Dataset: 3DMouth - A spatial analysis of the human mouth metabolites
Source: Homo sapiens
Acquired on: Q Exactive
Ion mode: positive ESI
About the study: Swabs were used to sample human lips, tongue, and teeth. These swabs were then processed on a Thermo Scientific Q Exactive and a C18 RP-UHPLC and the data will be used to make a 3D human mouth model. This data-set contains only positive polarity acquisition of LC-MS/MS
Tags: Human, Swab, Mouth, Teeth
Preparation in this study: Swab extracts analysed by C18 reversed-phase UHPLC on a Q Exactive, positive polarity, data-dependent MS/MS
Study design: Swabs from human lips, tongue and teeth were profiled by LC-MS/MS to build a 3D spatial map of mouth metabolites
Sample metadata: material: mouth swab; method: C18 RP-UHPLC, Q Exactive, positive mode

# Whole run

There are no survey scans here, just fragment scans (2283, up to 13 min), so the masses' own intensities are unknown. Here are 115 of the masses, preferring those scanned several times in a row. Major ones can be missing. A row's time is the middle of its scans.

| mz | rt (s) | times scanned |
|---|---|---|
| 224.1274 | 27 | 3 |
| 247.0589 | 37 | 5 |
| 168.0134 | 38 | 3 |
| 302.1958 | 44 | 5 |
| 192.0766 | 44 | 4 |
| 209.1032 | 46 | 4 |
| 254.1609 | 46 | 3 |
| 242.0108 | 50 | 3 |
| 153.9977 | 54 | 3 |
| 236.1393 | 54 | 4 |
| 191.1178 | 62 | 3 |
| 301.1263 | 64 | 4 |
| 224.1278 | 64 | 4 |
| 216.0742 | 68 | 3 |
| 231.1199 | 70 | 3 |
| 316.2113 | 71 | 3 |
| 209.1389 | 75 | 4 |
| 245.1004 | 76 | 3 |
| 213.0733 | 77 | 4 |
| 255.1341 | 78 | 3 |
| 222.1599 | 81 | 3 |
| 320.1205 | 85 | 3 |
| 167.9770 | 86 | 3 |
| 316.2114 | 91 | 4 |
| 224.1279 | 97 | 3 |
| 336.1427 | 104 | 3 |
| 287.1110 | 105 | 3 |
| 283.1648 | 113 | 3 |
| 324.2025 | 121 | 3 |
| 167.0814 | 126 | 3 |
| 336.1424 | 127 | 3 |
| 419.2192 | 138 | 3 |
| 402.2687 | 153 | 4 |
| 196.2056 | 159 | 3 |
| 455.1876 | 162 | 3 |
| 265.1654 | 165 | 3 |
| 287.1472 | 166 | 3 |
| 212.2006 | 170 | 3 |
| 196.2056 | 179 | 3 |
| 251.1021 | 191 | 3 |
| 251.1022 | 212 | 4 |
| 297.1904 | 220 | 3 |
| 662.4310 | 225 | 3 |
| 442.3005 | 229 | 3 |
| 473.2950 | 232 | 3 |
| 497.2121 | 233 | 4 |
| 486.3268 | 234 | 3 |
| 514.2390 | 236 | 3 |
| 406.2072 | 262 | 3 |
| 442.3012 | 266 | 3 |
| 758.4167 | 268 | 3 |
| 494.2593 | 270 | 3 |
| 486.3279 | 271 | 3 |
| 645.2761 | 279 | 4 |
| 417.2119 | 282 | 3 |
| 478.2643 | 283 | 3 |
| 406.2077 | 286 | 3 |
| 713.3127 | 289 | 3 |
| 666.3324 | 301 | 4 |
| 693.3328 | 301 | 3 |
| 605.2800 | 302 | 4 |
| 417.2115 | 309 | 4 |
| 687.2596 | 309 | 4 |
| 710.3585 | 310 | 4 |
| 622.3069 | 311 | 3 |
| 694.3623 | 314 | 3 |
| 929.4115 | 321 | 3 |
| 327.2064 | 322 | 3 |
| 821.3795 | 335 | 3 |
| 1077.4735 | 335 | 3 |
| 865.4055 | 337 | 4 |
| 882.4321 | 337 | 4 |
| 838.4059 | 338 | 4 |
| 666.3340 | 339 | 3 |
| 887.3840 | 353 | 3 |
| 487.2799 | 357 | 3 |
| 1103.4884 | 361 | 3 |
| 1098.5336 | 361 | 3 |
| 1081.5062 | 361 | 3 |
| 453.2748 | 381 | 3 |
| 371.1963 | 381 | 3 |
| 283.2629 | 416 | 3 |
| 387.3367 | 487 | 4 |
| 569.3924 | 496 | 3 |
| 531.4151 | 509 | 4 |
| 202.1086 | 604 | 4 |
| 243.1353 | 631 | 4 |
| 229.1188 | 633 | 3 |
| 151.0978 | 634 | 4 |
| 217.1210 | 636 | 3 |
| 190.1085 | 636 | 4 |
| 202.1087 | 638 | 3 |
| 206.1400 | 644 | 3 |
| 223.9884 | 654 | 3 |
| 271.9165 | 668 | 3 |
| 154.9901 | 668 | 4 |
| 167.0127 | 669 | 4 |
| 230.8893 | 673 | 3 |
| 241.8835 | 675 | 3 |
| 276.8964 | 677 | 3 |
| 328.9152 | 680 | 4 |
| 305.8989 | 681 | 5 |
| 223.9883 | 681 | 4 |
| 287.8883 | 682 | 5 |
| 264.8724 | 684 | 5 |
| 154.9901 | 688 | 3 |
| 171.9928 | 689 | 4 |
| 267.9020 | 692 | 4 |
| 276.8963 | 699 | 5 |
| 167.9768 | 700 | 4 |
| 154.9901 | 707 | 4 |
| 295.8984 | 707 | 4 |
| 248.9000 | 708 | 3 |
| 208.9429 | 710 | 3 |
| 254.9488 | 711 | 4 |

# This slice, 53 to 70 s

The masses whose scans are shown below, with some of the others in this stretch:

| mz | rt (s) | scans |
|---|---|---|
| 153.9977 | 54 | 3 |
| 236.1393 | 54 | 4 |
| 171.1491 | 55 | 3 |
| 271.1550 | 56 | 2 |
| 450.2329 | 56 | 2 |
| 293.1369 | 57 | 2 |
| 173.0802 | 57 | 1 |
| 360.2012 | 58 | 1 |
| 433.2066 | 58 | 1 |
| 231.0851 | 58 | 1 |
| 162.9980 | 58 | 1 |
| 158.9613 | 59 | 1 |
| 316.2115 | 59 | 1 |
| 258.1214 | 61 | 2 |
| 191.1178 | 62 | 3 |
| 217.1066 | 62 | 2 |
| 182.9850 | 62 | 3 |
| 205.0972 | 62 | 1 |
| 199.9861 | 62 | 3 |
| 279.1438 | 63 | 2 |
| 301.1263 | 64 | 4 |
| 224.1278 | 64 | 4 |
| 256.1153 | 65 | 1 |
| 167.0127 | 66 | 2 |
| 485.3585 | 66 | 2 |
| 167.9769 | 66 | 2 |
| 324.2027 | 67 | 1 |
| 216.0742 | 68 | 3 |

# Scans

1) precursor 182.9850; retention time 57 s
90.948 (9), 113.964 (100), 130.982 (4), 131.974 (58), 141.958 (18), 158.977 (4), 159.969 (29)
Likely inorganic or metal-containing ion. (p = 0.80)

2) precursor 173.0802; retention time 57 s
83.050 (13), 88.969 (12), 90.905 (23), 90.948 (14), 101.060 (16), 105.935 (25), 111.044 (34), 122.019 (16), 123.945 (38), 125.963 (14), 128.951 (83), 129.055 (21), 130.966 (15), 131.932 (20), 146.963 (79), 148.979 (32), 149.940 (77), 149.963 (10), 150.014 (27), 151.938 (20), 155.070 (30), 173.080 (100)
Ion formula probably C8H13O4+. Some main peaks are unassigned, so the spectrum may be mixed.

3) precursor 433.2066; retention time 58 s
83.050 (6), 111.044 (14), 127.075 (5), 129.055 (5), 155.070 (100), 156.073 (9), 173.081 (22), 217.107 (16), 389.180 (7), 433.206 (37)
[M+H]+ of C20H32O10; best candidate, uncertain: 1,4,7,14,17,20-hexaoxacyclohexacosane-8,13,21,26-tetrone, O=C1CCCCC(=O)OCCOCCOC(=O)CCCCC(=O)OCCOCCO1. (p = 0.67). Likely class: Carboxylic acids and derivatives.
Peak formulas, by exact mass:
  m/z 433.206 C20H33O10+ (precursor)
  m/z 389.180 C18H29O9+ (loss of C2H4O)
  m/z 217.107 C10H17O5+
  m/z 173.081 C8H13O4+
  m/z 129.055 C6H9O3+
  m/z 127.075 C7H11O2+
  m/z 111.044 C6H7O2+
  m/z 83.050 C5H7O+
Structure candidates for C20H32O10 [M+H]+, most likely first:
  1,4,7,14,17,20-hexaoxacyclohexacosane-8,13,21,26-tetrone, O=C1CCCCC(=O)OCCOCCOC(=O)CCCCC(=O)OCCOCCO1 (67%)
  none of these (33%)

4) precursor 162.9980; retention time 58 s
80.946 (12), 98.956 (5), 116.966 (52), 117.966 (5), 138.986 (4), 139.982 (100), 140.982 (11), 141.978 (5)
Likely inorganic or metal-containing ion. (p = 0.80)

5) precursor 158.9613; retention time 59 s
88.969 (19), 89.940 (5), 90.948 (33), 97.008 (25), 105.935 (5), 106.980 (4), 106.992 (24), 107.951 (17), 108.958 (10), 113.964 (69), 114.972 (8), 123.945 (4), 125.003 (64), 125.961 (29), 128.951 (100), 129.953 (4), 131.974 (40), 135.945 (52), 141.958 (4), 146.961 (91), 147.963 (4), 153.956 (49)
Likely salt cluster ion. (p = 0.80)

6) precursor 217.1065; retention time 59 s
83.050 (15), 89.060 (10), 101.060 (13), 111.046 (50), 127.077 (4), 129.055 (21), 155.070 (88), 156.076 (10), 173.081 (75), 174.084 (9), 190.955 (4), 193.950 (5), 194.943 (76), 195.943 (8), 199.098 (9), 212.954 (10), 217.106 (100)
[M+H]+ of C10H16O5; best candidate, uncertain: Lactone G (AA-DEG), O=C1CCCCC(=O)OCCOCCO1. A better scan would help confirm this. (p = 0.58).
Peak formulas, by exact mass:
  m/z 217.106 C10H17O5+ (precursor)
  m/z 199.098 C10H15O4+ (loss of H2O)
  m/z 173.081 C8H13O4+ (loss of C2H4O)
  m/z 129.055 C6H9O3+ (loss of C4H8O2)
  m/z 101.060 C5H9O2+ (loss of C5H8O3)
  m/z 89.060 C4H9O2+ (loss of C6H8O3)
Structure candidates for C10H16O5 [M+H]+, most likely first:
  Lactone G (AA-DEG), O=C1CCCCC(=O)OCCOCCO1 (58%)
  none of these (42%)

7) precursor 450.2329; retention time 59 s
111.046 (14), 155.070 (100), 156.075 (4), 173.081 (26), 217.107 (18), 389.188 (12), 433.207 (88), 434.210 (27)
[M+NH4]+ of C20H32O10, probably 1,4,7,14,17,20-hexaoxacyclohexacosane-8,13,21,26-tetrone, O=C1CCCCC(=O)OCCOCCOC(=O)CCCCC(=O)OCCOCCO1. (p = 0.73).
Peak formulas, by exact mass:
  m/z 433.207 C20H33O10+ (loss of NH3)
  m/z 217.107 C10H17O5+
  m/z 173.081 C8H13O4+
Structure candidates for C20H32O10 [M+NH4]+, most likely first:
  1,4,7,14,17,20-hexaoxacyclohexacosane-8,13,21,26-tetrone, O=C1CCCCC(=O)OCCOCCOC(=O)CCCCC(=O)OCCOCCO1 (73%)
  none of these (27%)

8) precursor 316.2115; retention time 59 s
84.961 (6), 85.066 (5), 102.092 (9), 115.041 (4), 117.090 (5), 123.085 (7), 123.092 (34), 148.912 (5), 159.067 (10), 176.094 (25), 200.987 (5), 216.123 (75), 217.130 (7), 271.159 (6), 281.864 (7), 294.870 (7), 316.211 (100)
C16H30NO5+; most likely C16H29NO5 as [M+H]+. No structure assigned. (p = 0.74).
Peak formulas, by exact mass:
  m/z 316.211 C16H30NO5+ (precursor)
  m/z 216.123 C10H18NO4+ (loss of C6H12O)
  m/z 102.092 C5H12NO+
Structure candidates for C16H29NO5 [M+H]+, most likely first:
  COC(=O)CCC(=O)OCCN1C(C)(C)CC(O)CC1(C)C (46%)
  C=C(CC(=O)OC)OOCCN1C(C)(C)CC(O)CC1(C)C (17%)
  none of these (37%)

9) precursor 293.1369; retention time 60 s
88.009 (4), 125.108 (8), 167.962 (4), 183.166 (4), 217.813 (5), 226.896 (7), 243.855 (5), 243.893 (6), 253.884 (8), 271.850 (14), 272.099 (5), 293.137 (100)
Ion formula probably C15H18N4NaO+. This ion alone may not settle the call.

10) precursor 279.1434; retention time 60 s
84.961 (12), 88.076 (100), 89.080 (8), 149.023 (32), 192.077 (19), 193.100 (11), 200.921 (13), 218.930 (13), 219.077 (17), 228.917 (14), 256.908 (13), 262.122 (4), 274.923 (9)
C13H19N4O3+; most likely C13H18N4O3 as [M+H]+. No structure assigned. (p = 0.88).
Peak formulas, by exact mass:
  m/z 219.077 C11H11N2O3+ (loss of C2H8N2)
  m/z 192.077 C9H10N3O2+ (loss of C4H9NO)
  m/z 149.023 C8H5O3+ (loss of C5H14N4)
  m/z 88.076 C4H10NO+ (loss of C9H9N3O2)

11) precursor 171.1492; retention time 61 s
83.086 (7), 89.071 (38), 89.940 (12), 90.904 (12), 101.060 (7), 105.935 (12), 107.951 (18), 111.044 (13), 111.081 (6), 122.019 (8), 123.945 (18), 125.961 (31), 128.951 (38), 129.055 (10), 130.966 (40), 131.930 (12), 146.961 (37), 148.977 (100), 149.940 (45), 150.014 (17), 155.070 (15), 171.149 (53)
Ion formula probably C9H19N2O+. A better scan would help confirm this. Some main peaks are unassigned, so the spectrum may be mixed.

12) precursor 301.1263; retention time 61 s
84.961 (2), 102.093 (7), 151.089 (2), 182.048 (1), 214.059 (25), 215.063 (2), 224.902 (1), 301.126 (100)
Appears at about the same time as scan 10, and the two masses fit one molecule, C13H18N4O3, as [M+H]+ there and [M+Na]+ here. The ion is then C13H18N4NaO3+.
Peak formulas, by exact mass:
  m/z 301.126 C13H18N4NaO3+ (precursor)
  m/z 214.059 C9H9N3NaO2+ (loss of C4H9NO)

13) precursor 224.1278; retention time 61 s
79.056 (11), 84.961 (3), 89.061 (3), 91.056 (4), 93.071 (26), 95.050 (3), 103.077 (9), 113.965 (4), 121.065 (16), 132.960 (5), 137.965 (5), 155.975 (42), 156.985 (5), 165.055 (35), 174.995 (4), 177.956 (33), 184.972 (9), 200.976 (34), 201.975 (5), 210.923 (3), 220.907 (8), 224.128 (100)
Ion formula probably C12H18NO3+. A better scan would help confirm this.

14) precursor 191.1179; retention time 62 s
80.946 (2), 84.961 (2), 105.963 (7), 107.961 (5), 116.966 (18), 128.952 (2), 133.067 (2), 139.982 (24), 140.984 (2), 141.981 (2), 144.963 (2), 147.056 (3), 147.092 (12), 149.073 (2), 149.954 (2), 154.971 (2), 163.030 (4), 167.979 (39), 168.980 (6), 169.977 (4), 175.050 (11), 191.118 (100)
Ion formula probably C11H15N2O+. A better scan would help confirm this.

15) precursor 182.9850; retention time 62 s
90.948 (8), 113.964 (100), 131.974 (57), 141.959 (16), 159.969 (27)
Likely inorganic or metal-containing ion. (p = 0.80)

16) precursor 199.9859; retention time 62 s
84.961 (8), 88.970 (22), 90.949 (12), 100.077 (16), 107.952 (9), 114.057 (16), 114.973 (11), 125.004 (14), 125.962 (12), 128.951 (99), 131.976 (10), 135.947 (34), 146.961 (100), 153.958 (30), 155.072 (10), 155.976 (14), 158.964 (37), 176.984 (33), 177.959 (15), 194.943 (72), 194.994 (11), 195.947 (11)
Likely inorganic or metal-containing ion. (p = 0.80)

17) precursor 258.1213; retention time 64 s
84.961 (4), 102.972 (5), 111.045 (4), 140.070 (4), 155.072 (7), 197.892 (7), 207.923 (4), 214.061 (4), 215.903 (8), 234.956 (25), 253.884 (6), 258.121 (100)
The ion is C12H17N3NaO2+. This ion alone may not settle the call.

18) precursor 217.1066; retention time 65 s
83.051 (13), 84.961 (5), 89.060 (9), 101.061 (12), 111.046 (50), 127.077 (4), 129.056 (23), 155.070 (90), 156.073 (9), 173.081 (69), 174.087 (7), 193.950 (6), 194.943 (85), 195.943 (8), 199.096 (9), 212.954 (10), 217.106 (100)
The ion is C10H17O5+. A better scan would help confirm this.

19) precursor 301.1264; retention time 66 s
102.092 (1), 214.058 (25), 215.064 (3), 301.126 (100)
Elutes with scan 10, and the two masses fit one molecule, C13H18N4O3, as [M+H]+ there and [M+Na]+ here. So this ion is probably C13H18N4NaO3+.
Peak formulas, by exact mass:
  m/z 301.126 C13H18N4NaO3+ (precursor)
  m/z 214.058 C9H9N3NaO2+ (loss of C4H9NO)
  m/z 102.092 C5H12NO+ (loss of C8H6N3NaO2)

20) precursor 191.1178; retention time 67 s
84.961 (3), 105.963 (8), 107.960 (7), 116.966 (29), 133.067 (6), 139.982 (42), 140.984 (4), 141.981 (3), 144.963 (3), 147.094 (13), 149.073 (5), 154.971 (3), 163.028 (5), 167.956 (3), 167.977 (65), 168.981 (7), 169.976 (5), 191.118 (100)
Ion formula probably C11H15N2O+. A better scan would help confirm this. Some main peaks are unassigned, so the spectrum may be mixed.

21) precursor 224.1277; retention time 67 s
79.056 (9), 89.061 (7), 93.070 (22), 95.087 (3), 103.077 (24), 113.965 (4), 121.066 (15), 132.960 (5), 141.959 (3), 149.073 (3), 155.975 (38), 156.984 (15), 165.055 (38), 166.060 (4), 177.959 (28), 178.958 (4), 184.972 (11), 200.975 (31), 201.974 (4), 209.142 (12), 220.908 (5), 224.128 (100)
Ion formula probably C12H18NO3+. A better scan would help confirm this.

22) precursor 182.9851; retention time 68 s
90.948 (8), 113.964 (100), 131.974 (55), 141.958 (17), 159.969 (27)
Likely inorganic or metal-containing ion. (p = 0.80)

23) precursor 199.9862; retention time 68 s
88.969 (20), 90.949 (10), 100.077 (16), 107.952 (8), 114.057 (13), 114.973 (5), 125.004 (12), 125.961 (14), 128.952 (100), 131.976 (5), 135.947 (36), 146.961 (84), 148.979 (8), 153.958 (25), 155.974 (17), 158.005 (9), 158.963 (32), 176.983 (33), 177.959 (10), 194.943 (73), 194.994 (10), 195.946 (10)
Likely inorganic or metal-containing ion. (p = 0.80)

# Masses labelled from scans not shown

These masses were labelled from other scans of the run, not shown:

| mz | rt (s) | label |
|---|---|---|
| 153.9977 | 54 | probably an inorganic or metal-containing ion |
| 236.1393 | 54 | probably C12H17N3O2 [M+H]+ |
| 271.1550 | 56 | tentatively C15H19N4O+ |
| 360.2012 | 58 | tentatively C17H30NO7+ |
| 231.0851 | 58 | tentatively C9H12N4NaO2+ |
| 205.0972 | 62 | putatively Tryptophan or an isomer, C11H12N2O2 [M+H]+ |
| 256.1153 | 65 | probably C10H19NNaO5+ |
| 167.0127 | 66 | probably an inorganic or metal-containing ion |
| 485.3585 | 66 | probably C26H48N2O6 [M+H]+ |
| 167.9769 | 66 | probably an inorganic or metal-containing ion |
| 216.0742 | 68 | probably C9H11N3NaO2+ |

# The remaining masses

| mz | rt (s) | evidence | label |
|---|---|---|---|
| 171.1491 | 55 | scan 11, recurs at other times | tentatively C9H19N2O+ (the spectrum may be mixed) (perhaps background, or a peak's tail) |
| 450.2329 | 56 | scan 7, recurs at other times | likely 1,4,7,14,17,20-hexaoxacyclohexacosane-8,13,21,26-tetrone, C20H32O10 [M+NH4]+, usually a lab contaminant (perhaps background, or a peak's tail) |
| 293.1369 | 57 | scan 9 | tentatively C15H18N4NaO+ |
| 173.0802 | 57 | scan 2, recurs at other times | tentatively C8H13O4+ (the spectrum may be mixed) (perhaps background, or a peak's tail) |
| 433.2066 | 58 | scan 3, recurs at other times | tentatively 1,4,7,14,17,20-hexaoxacyclohexacosane-8,13,21,26-tetrone, C20H32O10 [M+H]+, usually a lab contaminant (perhaps background, or a peak's tail) |
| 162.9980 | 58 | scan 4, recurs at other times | probably an inorganic or metal-containing ion (perhaps background, or a peak's tail) |
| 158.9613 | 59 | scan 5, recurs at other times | probably a salt cluster ion (perhaps background, or a peak's tail) |
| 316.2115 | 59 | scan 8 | probably C16H29NO5 [M+H]+ |
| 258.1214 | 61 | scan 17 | probably C12H17N3NaO2+ |
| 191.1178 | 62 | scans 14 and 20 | tentatively C11H15N2O+ |
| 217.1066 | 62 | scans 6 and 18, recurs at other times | tentatively Lactone G (AA-DEG), C10H16O5 [M+H]+, usually a lab contaminant (perhaps background, or a peak's tail) |
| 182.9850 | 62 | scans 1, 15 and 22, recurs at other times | probably an inorganic or metal-containing ion (perhaps background, or a peak's tail) |
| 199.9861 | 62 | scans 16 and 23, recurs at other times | probably an inorganic or metal-containing ion (perhaps background, or a peak's tail) |
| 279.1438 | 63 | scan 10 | probably C13H18N4O3 [M+H]+ |
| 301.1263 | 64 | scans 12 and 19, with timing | probably [M+Na]+ of the molecule that gives 279.1438 (C13H18N4O3) |
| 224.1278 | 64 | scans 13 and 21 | tentatively C12H18NO3+ |
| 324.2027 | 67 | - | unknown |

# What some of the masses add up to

- At 63 s, 2 masses probably come from one molecule, C13H18N4O3: 279.1438 [M+H]+ and 301.1263 [M+Na]+.